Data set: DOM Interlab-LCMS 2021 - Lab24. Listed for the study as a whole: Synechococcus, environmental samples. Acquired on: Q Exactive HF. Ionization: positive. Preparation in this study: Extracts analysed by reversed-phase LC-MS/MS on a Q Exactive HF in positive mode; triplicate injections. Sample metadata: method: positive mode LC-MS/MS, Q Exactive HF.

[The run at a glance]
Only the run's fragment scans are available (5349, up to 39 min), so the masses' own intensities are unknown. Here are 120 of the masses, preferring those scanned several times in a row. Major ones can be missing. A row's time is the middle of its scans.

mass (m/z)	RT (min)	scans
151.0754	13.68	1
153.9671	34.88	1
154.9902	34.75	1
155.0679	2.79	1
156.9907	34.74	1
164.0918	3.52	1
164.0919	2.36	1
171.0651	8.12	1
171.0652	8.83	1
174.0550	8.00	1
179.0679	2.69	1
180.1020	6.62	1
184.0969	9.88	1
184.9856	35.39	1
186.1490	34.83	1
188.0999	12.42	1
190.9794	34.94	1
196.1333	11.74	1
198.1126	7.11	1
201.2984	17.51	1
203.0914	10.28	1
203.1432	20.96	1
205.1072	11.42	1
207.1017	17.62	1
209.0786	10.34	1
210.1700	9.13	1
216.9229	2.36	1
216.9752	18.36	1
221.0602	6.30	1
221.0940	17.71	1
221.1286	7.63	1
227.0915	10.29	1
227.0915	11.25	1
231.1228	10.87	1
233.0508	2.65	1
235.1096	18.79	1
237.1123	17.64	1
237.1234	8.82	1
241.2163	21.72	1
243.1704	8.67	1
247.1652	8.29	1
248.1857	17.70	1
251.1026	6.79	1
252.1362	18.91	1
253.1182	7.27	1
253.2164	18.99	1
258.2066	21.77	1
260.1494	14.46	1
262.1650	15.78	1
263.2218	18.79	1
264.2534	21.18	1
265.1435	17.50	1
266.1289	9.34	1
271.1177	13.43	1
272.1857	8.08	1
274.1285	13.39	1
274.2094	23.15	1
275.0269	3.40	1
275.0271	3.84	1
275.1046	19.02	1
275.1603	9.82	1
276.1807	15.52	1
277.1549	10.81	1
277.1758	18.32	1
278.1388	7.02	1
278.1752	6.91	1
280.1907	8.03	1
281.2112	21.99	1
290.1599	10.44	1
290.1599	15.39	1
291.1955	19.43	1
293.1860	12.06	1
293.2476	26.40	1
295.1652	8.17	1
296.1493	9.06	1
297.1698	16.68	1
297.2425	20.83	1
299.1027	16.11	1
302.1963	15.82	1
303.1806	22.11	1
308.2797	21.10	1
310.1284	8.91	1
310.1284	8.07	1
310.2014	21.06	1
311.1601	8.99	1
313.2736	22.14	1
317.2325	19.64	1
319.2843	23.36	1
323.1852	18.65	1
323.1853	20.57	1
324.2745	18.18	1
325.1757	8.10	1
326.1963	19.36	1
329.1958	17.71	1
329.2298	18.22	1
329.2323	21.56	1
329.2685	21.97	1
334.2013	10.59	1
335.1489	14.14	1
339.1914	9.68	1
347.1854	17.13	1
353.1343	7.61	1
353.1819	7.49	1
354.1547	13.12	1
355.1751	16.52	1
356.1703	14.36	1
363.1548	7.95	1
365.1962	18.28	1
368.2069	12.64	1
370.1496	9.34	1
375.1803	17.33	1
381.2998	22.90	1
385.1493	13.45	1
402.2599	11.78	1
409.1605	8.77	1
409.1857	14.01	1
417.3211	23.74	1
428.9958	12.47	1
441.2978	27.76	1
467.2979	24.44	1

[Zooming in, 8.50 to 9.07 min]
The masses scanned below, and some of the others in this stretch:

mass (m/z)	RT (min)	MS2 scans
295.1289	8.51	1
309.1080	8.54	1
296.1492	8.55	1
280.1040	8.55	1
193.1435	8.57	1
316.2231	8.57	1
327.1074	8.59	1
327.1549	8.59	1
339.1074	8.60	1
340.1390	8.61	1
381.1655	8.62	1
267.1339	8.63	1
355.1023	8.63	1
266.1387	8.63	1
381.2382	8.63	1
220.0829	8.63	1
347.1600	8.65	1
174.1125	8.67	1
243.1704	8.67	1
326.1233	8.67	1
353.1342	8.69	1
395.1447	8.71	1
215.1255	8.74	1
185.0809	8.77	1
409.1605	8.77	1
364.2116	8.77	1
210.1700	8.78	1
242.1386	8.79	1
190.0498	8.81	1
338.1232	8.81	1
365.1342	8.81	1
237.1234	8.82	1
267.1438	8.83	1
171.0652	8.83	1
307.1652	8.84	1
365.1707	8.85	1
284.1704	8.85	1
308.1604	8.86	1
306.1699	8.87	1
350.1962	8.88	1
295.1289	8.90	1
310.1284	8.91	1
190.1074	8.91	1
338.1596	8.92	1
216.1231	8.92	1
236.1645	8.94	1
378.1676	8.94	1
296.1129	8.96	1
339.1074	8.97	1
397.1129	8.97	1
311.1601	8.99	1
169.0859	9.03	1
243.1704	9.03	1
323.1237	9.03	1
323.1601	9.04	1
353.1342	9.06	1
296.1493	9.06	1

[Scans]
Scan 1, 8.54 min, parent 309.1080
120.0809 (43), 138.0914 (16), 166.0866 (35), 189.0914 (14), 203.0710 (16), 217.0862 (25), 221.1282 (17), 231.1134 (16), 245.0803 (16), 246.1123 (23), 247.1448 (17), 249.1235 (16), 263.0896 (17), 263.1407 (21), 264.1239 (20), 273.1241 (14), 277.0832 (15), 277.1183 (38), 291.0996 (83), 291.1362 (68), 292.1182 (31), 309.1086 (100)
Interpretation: Tentative composition C14H17N2O6+. The call may need more than this one scan.
Peak assignments:
- 120.0809 C8H10N+
- 138.0914 C8H12NO+
- 166.0866 C9H12NO2+
- 189.0914 C12H13O2+
- 203.0710 C12H11O3+
- 217.0862 C13H13O3+ (CH4N2O3 lost)
- 221.1282 C12H17N2O2+ (C2O4 lost)
- 231.1134 C13H15N2O2+ (CH2O4 lost)
- 277.0832 C13H13N2O5+ (CH4O lost)
- 309.1086 C14H17N2O6+ (precursor)

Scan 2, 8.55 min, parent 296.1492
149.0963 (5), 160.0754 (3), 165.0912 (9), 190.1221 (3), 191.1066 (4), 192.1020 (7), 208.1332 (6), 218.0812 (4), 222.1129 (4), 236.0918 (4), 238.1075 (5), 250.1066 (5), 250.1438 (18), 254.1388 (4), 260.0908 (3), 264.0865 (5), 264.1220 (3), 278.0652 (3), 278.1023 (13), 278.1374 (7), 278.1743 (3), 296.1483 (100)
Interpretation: C15H22NO5+; most likely C15H21NO5 as [M+H]+. No structure assigned.
Peak assignments:
- 149.0963 C10H13O+
- 160.0754 C10H10NO+
- 165.0912 C10H13O2+
- 190.1221 C12H16NO+
- 191.1066 C12H15O2+
- 192.1020 C11H14NO2+
- 208.1332 C12H18NO2+ (C3H4O3 lost)
- 218.0812 C12H12NO3+
- 222.1129 C12H16NO3+ (C3H6O2 lost)
- 236.0918 C12H14NO4+ (C3H8O lost)
- 238.1075 C12H16NO4+ (C3H6O lost)
- 250.1438 C14H20NO3+ (CH2O2 lost)
- 254.1388 C13H20NO4+ (C2H2O lost)
- 296.1483 C15H22NO5+ (precursor)

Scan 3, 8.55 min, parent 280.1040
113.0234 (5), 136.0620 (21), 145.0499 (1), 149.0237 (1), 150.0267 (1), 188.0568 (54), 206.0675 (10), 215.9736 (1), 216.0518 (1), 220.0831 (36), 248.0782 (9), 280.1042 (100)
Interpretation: C11H14N5O4+; most likely C11H13N5O4 as [M+H]+. No structure assigned. Likely class: Carboxylic acids and derivatives.
Candidates for C11H13N5O4 [M+H]+, with the chance of each:
- COC(=O)CC(Nc1ncnc2nc[nH]c12)C(=O)OC (in silico) (17%)
- not listed (83%)
Peak assignments:
- 113.0234 C5H5O3+
- 136.0620 C5H6N5+
- 188.0568 C8H6N5O+ (C3H8O3 lost)
- 206.0675 C8H8N5O2+ (C3H6O2 lost)
- 220.0831 C9H10N5O2+ (C2H4O2 lost)
- 248.0782 C10H10N5O3+ (CH4O lost)
- 280.1042 C11H14N5O4+ (precursor)

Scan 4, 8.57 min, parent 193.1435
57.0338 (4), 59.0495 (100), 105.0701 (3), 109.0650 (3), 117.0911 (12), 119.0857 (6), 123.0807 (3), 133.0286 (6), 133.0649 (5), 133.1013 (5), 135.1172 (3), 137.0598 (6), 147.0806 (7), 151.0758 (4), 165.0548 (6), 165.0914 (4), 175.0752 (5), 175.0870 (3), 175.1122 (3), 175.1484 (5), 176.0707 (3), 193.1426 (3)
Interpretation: C9H21O4+; most likely C9H20O4 as [M+H]+. No structure assigned.
Candidates for C9H20O4 [M+H]+, with the chance of each:
- 2-[2-(2-hydroxypropoxy)propoxy]propan-1-ol, CC(O)COC(C)COC(C)CO (22%)
- 3-[3-(3-hydroxypropoxy)propoxy]propan-1-ol, OCCCOCCCOCCCO (7%)
- not listed (71%)
Peak assignments:
- 57.0338 C3H5O+
- 59.0495 C3H7O+
- 117.0911 C6H13O2+ (C3H8O2 lost)
- 193.1426 C9H21O4+ (precursor)

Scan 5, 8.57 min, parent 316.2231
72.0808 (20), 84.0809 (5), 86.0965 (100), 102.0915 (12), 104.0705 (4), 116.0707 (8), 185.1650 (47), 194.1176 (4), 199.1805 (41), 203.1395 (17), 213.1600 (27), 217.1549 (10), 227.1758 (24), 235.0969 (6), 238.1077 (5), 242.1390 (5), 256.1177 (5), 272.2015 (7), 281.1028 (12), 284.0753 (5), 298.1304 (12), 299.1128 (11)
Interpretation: C15H30N3O4+; most likely C15H29N3O4 as [M+H]+. No structure assigned. Likely class: Polypeptides.
Peak assignments:
- 72.0808 C4H10N+
- 84.0809 C5H10N+
- 86.0965 C5H12N+
- 102.0915 C5H12NO+
- 104.0705 C4H10NO2+
- 116.0707 C5H10NO2+
- 185.1650 C10H21N2O+
- 199.1805 C11H23N2O+
- 203.1395 C9H19N2O3+
- 213.1600 C11H21N2O2+
- 217.1549 C10H21N2O3+ (C5H9NO lost)
- 227.1758 C12H23N2O2+ (C3H7NO2 lost)
- 242.1390 C12H20NO4+ (C3H10N2 lost)

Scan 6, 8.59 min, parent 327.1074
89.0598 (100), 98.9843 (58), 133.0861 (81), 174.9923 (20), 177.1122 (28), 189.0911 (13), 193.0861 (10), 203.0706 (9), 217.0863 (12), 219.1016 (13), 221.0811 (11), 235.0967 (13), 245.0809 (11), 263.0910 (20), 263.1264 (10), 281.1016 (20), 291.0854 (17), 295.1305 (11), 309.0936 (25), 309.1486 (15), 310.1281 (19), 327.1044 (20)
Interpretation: C15H19O8+; most likely C15H18O8 as [M+H]+. No structure assigned.
Peak assignments:
- 89.0598 C4H9O2+
- 133.0861 C6H13O3+
- 189.0911 C12H13O2+
- 193.0861 C11H13O3+
- 203.0706 C12H11O3+
- 217.0863 C13H13O3+
- 219.1016 C13H15O3+
- 221.0811 C12H13O4+
- 235.0967 C13H15O4+ (C2H4O4 lost)
- 245.0809 C14H13O4+
- 263.0910 C14H15O5+ (CH2O2 + H2O lost)
- 281.1016 C14H17O6+ (CH2O2 lost)
- 327.1044 C15H19O8+ (precursor)

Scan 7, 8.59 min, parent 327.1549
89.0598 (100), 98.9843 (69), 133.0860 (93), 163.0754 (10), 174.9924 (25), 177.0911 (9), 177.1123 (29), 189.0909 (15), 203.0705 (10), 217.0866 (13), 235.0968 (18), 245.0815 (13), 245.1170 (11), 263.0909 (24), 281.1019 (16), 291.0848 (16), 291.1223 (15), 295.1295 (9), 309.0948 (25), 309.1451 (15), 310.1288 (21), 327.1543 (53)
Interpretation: Tentative composition C15H23N2O6+. Another ion of the same compound would help confirm this.
Peak assignments:
- 89.0598 C4H9O2+
- 133.0860 C6H13O3+
- 163.0754 C10H11O2+
- 177.0911 C11H13O2+
- 177.1123 C8H17O4+
- 189.0909 C12H13O2+
- 203.0705 C12H11O3+
- 217.0866 C13H13O3+
- 235.0968 C13H15O4+ (C2H8N2O2 lost)
- 245.0815 C14H13O4+
- 263.0909 C14H15O5+
- 281.1019 C14H17O6+ (CH6N2 lost)
- 295.1295 C14H19N2O5+ (CH4O lost)
- 309.1451 C15H21N2O5+ (H2O lost)
- 310.1288 C15H20NO6+ (NH3 lost)
- 327.1543 C15H23N2O6+ (precursor)

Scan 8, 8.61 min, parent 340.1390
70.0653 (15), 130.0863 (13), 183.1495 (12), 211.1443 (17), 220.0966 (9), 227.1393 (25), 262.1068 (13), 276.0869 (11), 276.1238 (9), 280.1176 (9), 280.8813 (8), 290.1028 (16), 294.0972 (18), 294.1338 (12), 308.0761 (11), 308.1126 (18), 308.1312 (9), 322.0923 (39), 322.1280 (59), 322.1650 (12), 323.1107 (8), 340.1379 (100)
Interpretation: C16H22NO7+; most likely C16H21NO7 as [M+H]+. No structure assigned.
Peak assignments:
- 70.0653 C4H8N+
- 130.0863 C6H12NO2+
- 220.0966 C12H14NO3+
- 262.1068 C14H16NO4+ (C2H6O3 lost)
- 276.0869 C14H14NO5+
- 276.1238 C15H18NO4+ (CH2O2 + H2O lost)
- 280.1176 C14H18NO5+ (C2H4O2 lost)
- 290.1028 C15H16NO5+
- 294.0972 C14H16NO6+ (C2H6O lost)
- 294.1338 C15H20NO5+ (CH2O2 lost)
- 308.1126 C15H18NO6+ (CH4O lost)
- 322.1280 C16H20NO6+ (H2O lost)
- 340.1379 C16H22NO7+ (precursor)

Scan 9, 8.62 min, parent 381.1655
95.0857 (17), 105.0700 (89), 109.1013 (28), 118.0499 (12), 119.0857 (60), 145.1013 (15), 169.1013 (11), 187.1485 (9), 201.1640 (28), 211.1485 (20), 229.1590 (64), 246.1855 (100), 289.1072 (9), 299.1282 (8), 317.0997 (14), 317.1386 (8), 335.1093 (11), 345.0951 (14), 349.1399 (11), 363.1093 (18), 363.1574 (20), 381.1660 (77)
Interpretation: Ion formula C18H25N2O7+; adduct and structure open. Another ion of the same compound would help confirm this.
Peak assignments:
- 95.0857 C7H11+
- 105.0700 C8H9+
- 109.1013 C8H13+
- 118.0499 C4H8NO3+
- 119.0857 C9H11+
- 145.1013 C11H13+
- 169.1013 C13H13+
- 187.1485 C14H19+
- 201.1640 C15H21+
- 211.1485 C16H19+
- 229.1590 C16H21O+
- 246.1855 C16H24NO+
- 289.1072 C16H17O5+ (C2H8N2O2 lost)
- 349.1399 C17H21N2O6+ (CH4O lost)
- 381.1660 C18H25N2O7+ (precursor)

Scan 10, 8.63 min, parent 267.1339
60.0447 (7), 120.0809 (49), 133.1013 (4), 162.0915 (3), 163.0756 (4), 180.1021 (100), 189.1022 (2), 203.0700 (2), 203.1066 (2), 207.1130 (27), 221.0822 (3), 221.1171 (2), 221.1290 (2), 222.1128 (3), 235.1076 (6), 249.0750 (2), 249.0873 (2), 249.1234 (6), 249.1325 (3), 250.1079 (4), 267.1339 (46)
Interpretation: C13H19N2O4+; most likely C13H18N2O4 as [M+H]+. No structure assigned. Likely class: Carboxylic acids and derivatives.
Candidates for C13H18N2O4 [M+H]+, with the chance of each:
- COC(=O)C(Cc1ccccc1)NC(=O)C(N)CO (in silico) (19%)
- COC(=O)C(Cc1ccccc1)NC(=O)C(O)CN (4%)
- not listed (77%)
Peak assignments:
- 60.0447 C2H6NO+
- 120.0809 C8H10N+
- 163.0756 C10H11O2+
- 180.1021 C10H14NO2+ (C3H5NO2 lost)
- 207.1130 C11H15N2O2+ (C2H4O2 lost)
- 235.1076 C12H15N2O3+ (CH4O lost)
- 249.1234 C13H17N2O3+ (H2O lost)
- 250.1079 C13H16NO4+ (NH3 lost)
- 267.1339 C13H19N2O4+ (precursor)

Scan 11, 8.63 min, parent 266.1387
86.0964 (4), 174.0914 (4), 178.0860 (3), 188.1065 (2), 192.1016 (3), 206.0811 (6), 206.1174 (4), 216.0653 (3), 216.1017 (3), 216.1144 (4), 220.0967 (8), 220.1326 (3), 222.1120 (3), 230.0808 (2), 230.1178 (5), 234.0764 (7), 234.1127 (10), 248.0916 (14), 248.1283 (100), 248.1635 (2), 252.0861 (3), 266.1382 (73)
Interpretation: Ion formula C14H20NO4+; adduct and structure open.
Peak assignments:
- 86.0964 C5H12N+
- 206.0811 C11H12NO3+ (C3H8O lost)
- 220.0967 C12H14NO3+ (C2H6O lost)
- 230.1178 C14H16NO2+ (2 H2O lost)
- 234.1127 C13H16NO3+ (CH4O lost)
- 248.1283 C14H18NO3+ (H2O lost)
- 266.1382 C14H20NO4+ (precursor)

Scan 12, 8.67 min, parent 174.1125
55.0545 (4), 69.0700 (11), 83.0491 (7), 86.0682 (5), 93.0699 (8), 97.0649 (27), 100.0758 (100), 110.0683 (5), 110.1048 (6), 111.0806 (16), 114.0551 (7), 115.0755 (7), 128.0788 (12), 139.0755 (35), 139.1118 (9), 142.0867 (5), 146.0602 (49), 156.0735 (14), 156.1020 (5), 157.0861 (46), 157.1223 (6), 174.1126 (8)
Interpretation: Ion formula C8H16NO3+; adduct and structure open.
Peak assignments:
- 55.0545 C4H7+
- 69.0700 C5H9+
- 83.0491 C5H7O+ (C3H9NO2 lost)
- 93.0699 C7H9+
- 97.0649 C6H9O+ (C2H7NO2 lost)
- 111.0806 C7H11O+ (CH5NO2 lost)
- 115.0755 C6H11O2+ (C2H5NO lost)
- 139.0755 C8H11O2+ (H2O + NH3 lost)
- 156.1020 C8H14NO2+ (H2O lost)
- 157.0861 C8H13O3+ (NH3 lost)
- 174.1126 C8H16NO3+ (precursor)

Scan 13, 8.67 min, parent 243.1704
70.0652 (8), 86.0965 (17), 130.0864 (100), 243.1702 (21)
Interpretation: C12H23N2O3+; most likely C12H22N2O3 as [M+H]+. No structure assigned. Likely class: Carboxylic acids and derivatives.
Peak assignments:
- 70.0652 C4H8N+
- 86.0965 C5H12N+
- 130.0864 C6H12NO2+
- 243.1702 C12H23N2O3+ (precursor)

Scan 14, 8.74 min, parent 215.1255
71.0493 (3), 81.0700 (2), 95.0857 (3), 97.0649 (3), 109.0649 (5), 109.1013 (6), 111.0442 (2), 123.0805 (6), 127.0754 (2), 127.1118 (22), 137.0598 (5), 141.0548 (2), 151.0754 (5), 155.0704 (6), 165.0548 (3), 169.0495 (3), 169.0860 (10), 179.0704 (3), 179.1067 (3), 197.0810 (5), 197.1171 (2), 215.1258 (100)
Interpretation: C9H20NaO4+; most likely C9H20O4 as [M+Na]+. No structure assigned. Likely class: Organooxygen compounds. Another ion of the same compound would help confirm this.
Peak assignments:
- 71.0493 C4H7O+
- 81.0700 C6H9+
- 95.0857 C7H11+
- 97.0649 C6H9O+
- 109.0649 C7H9O+
- 109.1013 C8H13+
- 123.0805 C8H11O+
- 127.0754 C7H11O2+
- 127.1118 C8H15O+
- 215.1258 C9H20NaO4+ (precursor)

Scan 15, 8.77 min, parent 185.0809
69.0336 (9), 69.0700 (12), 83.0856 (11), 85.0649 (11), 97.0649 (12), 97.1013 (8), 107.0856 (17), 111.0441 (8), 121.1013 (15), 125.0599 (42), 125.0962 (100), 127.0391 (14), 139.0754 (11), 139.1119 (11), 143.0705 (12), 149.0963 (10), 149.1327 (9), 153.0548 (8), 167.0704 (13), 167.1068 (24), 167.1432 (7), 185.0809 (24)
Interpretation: Ion formula C9H13O4+; adduct and structure open.
Peak assignments:
- 69.0336 C4H5O+
- 69.0700 C5H9+
- 83.0856 C6H11+
- 85.0649 C5H9O+
- 97.0649 C6H9O+ (C3H4O3 lost)
- 97.1013 C7H13+ (C2O4 lost)
- 107.0856 C8H11+ (CH2O4 lost)
- 111.0441 C6H7O2+ (C3H6O2 lost)
- 125.0599 C7H9O2+ (C2H4O2 lost)
- 127.0391 C6H7O3+ (C3H6O lost)
- 139.0754 C8H11O2+ (CH2O2 lost)
- 143.0705 C7H11O3+ (C2H2O lost)
- 153.0548 C8H9O3+ (CH4O lost)
- 167.0704 C9H11O3+ (H2O lost)
- 185.0809 C9H13O4+ (precursor)

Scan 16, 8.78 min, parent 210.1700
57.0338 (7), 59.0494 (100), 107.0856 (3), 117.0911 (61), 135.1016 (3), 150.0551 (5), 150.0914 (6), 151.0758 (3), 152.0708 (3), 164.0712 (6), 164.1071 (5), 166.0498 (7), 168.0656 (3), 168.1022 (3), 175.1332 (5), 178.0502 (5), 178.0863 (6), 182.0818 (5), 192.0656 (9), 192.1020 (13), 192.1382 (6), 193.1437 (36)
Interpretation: C9H24NO4+; most likely C9H20O4 as [M+NH4]+. No structure assigned. Likely class: Organooxygen compounds.
Peak assignments:
- 57.0338 C3H5O+
- 59.0494 C3H7O+
- 117.0911 C6H13O2+
- 175.1332 C9H19O3+ (H2O + NH3 lost)
- 193.1437 C9H21O4+ (NH3 lost)

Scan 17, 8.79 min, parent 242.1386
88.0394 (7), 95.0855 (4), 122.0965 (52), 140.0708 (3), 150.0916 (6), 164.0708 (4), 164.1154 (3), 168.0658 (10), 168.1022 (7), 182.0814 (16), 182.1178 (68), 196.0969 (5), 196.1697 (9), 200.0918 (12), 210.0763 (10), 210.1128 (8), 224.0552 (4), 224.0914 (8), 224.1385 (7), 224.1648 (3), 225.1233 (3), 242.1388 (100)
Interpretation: C12H20NO4+; most likely C12H19NO4 as [M+H]+. No structure assigned.
Peak assignments:
- 88.0394 C3H6NO2+
- 95.0855 C7H11+
- 122.0965 C8H12N+
- 140.0708 C7H10NO2+
- 150.0916 C9H12NO+ (C3H8O3 lost)
- 164.0708 C9H10NO2+
- 168.0658 C8H10NO3+ (C4H10O lost)
- 168.1022 C9H14NO2+ (C3H6O2 lost)
- 182.0814 C9H12NO3+ (C3H8O lost)
- 182.1178 C10H16NO2+ (C2H4O2 lost)
- 196.0969 C10H14NO3+ (C2H6O lost)
- 200.0918 C9H14NO4+ (C3H6 lost)
- 210.1128 C11H16NO3+ (CH4O lost)
- 242.1388 C12H20NO4+ (precursor)

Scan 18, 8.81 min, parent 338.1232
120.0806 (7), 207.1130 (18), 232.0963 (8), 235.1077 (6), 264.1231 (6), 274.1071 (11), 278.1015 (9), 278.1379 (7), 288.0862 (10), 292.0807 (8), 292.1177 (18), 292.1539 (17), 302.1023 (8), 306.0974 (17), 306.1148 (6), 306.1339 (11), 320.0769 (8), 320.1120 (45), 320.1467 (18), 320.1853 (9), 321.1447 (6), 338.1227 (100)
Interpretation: Tentative composition C16H20NO7+.

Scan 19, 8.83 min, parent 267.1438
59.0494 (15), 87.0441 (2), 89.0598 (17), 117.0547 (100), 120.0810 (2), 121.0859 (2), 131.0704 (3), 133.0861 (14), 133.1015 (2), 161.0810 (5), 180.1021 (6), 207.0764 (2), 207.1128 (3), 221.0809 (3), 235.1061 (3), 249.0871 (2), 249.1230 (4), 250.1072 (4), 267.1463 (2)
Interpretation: C11H23O7+; most likely C11H22O7 as [M+H]+. No structure assigned. Likely class: Carboxylic acids and derivatives.
Candidates for C11H22O7 [M+H]+, with the chance of each:
- COC(=O)COCCOCCOCCOCCO (22%)
- not listed (78%)
Peak assignments:
- 59.0494 C3H7O+
- 89.0598 C4H9O2+
- 117.0547 C5H9O3+
- 133.0861 C6H13O3+
- 161.0810 C7H13O4+
- 267.1463 C11H23O7+ (precursor)

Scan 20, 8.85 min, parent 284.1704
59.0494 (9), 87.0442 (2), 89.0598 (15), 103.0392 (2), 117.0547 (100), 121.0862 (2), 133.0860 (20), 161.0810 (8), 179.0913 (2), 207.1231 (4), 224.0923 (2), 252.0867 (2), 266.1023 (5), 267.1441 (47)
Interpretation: Appears at about the same time as scan 19, and the two masses fit one molecule, C11H22O7, as [M+H]+ there and [M+NH4]+ here. [M+NH4]+ of C11H22O7; best candidate, uncertain: COC(=O)COCCOCCOCCOCCO.
Candidates for C11H22O7 [M+NH4]+, with the chance of each:
- COC(=O)COCCOCCOCCOCCO (69%)
- not listed (31%)
Peak assignments:
- 59.0494 C3H7O+
- 89.0598 C4H9O2+
- 117.0547 C5H9O3+
- 133.0860 C6H13O3+
- 207.1231 C9H19O5+ (C2H7NO2 lost)
- 267.1441 C11H23O7+ (NH3 lost)

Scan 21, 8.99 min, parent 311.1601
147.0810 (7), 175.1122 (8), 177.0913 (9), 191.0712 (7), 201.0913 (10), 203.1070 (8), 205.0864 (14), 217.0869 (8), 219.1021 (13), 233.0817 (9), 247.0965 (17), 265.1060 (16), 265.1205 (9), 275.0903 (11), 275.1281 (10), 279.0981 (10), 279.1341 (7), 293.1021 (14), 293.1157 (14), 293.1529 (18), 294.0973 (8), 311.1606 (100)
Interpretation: Tentative composition C15H23N2O5+. Another ion of the same compound would help confirm this.
Peak assignments:
- 147.0810 C10H11O+
- 175.1122 C12H15O+
- 177.0913 C11H13O2+
- 191.0712 C11H11O3+
- 201.0913 C13H13O2+
- 203.1070 C13H15O2+
- 205.0864 C12H13O3+
- 217.0869 C13H13O3+
- 219.1021 C13H15O3+ (C2H8N2O2 lost)
- 233.0817 C13H13O4+
- 247.0965 C14H15O4+
- 279.1341 C14H19N2O4+ (CH4O lost)
- 311.1606 C15H23N2O5+ (precursor)

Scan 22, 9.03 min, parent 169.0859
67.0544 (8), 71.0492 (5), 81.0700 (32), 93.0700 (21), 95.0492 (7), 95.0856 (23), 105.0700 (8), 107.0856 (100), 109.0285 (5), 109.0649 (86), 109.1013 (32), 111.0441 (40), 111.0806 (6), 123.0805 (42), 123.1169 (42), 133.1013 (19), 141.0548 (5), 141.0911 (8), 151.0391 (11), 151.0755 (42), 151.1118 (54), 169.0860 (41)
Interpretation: Losses from the precursor: H2O to 151.0755, CH2O2 to 123.0805, C2H4O2 to 109.0649, C2H2O3 to 95.0856. By mass alone: 151.0755 C9H11O2+, 141.0911 C8H13O2+, 123.0805 C8H11O+, 111.0806 C7H11O+, 111.0441 C6H7O2+, 109.1013 C8H13+, 109.0649 C7H9O+, 109.0285 C6H5O2+, 107.0856 C8H11+, 105.0700 C8H9+, 95.0856 C7H11+, 95.0492 C6H7O+, 93.0700 C7H9+, 81.0700 C6H9+, 67.0544 C5H7+.

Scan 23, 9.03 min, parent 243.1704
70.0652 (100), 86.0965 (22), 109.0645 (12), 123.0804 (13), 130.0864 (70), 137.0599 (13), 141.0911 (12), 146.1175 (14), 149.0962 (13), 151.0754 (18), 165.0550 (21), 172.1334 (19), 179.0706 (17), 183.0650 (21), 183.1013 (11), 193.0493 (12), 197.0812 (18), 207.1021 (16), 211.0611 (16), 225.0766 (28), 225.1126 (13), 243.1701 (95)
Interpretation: Tentative composition C12H23N2O3+.
Peak assignments:
- 70.0652 C4H8N+
- 86.0965 C5H12N+
- 109.0645 C7H9O+
- 123.0804 C8H11O+
- 130.0864 C6H12NO2+
- 141.0911 C8H13O2+
- 146.1175 C7H16NO2+ (C5H7NO lost)
- 149.0962 C10H13O+
- 151.0754 C9H11O2+
- 172.1334 C9H18NO2+ (C3H5NO lost)
- 183.1013 C10H15O3+ (C2H8N2 lost)
- 243.1701 C12H23N2O3+ (precursor)

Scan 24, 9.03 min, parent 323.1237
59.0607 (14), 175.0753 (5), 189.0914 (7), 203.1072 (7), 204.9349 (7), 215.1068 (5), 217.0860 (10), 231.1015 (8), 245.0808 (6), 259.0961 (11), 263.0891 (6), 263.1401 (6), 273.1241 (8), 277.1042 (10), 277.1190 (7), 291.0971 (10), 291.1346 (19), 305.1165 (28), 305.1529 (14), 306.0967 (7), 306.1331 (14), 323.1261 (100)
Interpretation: Losses from the precursor: NH3 to 306.0967, CH4O to 291.0971, CH2O2 to 277.1190. By mass alone: 59.0607 C2H7N2+.

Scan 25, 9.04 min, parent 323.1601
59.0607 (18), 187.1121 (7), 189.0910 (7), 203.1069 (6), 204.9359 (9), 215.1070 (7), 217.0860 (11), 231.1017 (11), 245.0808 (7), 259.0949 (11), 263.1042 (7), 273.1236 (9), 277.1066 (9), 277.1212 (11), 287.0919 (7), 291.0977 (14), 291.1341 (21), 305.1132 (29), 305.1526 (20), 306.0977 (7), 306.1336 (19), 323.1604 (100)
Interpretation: Ion formula C16H23N2O5+; adduct and structure open.
Peak assignments:
- 59.0607 C2H7N2+
- 187.1121 C13H15O+
- 189.0910 C12H13O2+
- 203.1069 C13H15O2+
- 215.1070 C14H15O2+
- 217.0860 C13H13O3+
- 231.1017 C14H15O3+ (C2H8N2O2 lost)
- 245.0808 C14H13O4+
- 273.1236 C15H17N2O3+
- 277.1066 C15H17O5+ (CH6N2 lost)
- 291.1341 C15H19N2O4+ (CH4O lost)
- 306.1336 C16H20NO5+ (NH3 lost)
- 323.1604 C16H23N2O5+ (precursor)

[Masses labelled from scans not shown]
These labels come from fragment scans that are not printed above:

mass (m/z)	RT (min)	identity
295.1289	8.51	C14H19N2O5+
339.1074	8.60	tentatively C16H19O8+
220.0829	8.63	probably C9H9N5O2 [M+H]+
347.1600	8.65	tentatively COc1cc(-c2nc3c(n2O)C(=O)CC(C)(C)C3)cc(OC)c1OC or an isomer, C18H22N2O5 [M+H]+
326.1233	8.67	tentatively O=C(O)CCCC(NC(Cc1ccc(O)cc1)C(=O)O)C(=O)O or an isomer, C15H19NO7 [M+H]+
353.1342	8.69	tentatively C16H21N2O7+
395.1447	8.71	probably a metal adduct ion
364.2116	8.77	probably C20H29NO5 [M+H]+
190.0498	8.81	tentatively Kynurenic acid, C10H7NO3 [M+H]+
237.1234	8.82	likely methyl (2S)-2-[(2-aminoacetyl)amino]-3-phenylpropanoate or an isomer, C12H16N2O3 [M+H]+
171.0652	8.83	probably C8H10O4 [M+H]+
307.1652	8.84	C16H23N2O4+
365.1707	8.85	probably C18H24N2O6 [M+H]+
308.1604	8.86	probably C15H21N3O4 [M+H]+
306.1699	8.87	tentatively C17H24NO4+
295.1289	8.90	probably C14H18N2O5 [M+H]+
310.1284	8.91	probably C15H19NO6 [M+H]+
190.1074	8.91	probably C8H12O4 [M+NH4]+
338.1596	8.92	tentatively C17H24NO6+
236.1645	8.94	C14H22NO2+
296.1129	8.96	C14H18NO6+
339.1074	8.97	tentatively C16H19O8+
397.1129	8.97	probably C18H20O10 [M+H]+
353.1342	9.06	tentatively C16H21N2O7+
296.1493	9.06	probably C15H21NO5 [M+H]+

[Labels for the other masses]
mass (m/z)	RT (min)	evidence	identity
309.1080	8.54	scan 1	tentatively C14H17N2O6+
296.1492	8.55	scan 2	probably C15H21NO5 [M+H]+
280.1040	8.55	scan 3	probably C11H13N5O4 [M+H]+
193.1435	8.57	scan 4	probably C9H20O4 [M+H]+
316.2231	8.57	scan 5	probably C15H29N3O4 [M+H]+
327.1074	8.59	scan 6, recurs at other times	probably C15H18O8 [M+H]+ (perhaps background, or a peak's tail)
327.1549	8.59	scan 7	tentatively C15H23N2O6+
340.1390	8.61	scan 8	probably C16H21NO7 [M+H]+
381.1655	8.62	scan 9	probably C18H25N2O7+
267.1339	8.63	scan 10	probably C13H18N2O4 [M+H]+
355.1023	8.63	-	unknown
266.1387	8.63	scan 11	C14H20NO4+
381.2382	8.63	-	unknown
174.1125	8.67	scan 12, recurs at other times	C8H16NO3+ (perhaps background, or a peak's tail)
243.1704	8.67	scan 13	probably C12H22N2O3 [M+H]+
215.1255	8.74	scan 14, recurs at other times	probably C9H20O4 [M+Na]+ (perhaps background, or a peak's tail)
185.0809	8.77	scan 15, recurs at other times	C9H13O4+ (perhaps background, or a peak's tail)
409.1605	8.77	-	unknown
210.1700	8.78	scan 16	probably C9H20O4 [M+NH4]+
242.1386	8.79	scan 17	probably C12H19NO4 [M+H]+
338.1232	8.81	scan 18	tentatively C16H20NO7+
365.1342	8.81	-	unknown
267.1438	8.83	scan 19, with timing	probably [M+H]+ of the molecule that gives 284.1704 (tentatively COC(=O)COCCOCCOCCOCCO), usually a lab contaminant
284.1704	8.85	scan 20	tentatively COC(=O)COCCOCCOCCOCCO, C11H22O7 [M+NH4]+, usually a lab contaminant
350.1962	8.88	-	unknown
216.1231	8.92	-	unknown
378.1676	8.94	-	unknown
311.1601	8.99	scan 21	tentatively C15H23N2O5+
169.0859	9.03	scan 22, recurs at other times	unknown (perhaps background, or a peak's tail)
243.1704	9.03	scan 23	tentatively C12H23N2O3+
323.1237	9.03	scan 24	unknown
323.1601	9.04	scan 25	C16H23N2O5+

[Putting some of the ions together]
- At 8.85 min, 2 masses probably come from one molecule, tentatively COC(=O)COCCOCCOCCOCCO (C11H22O7), usually a lab contaminant: 284.1704 [M+NH4]+ and 267.1438 [M+H]+.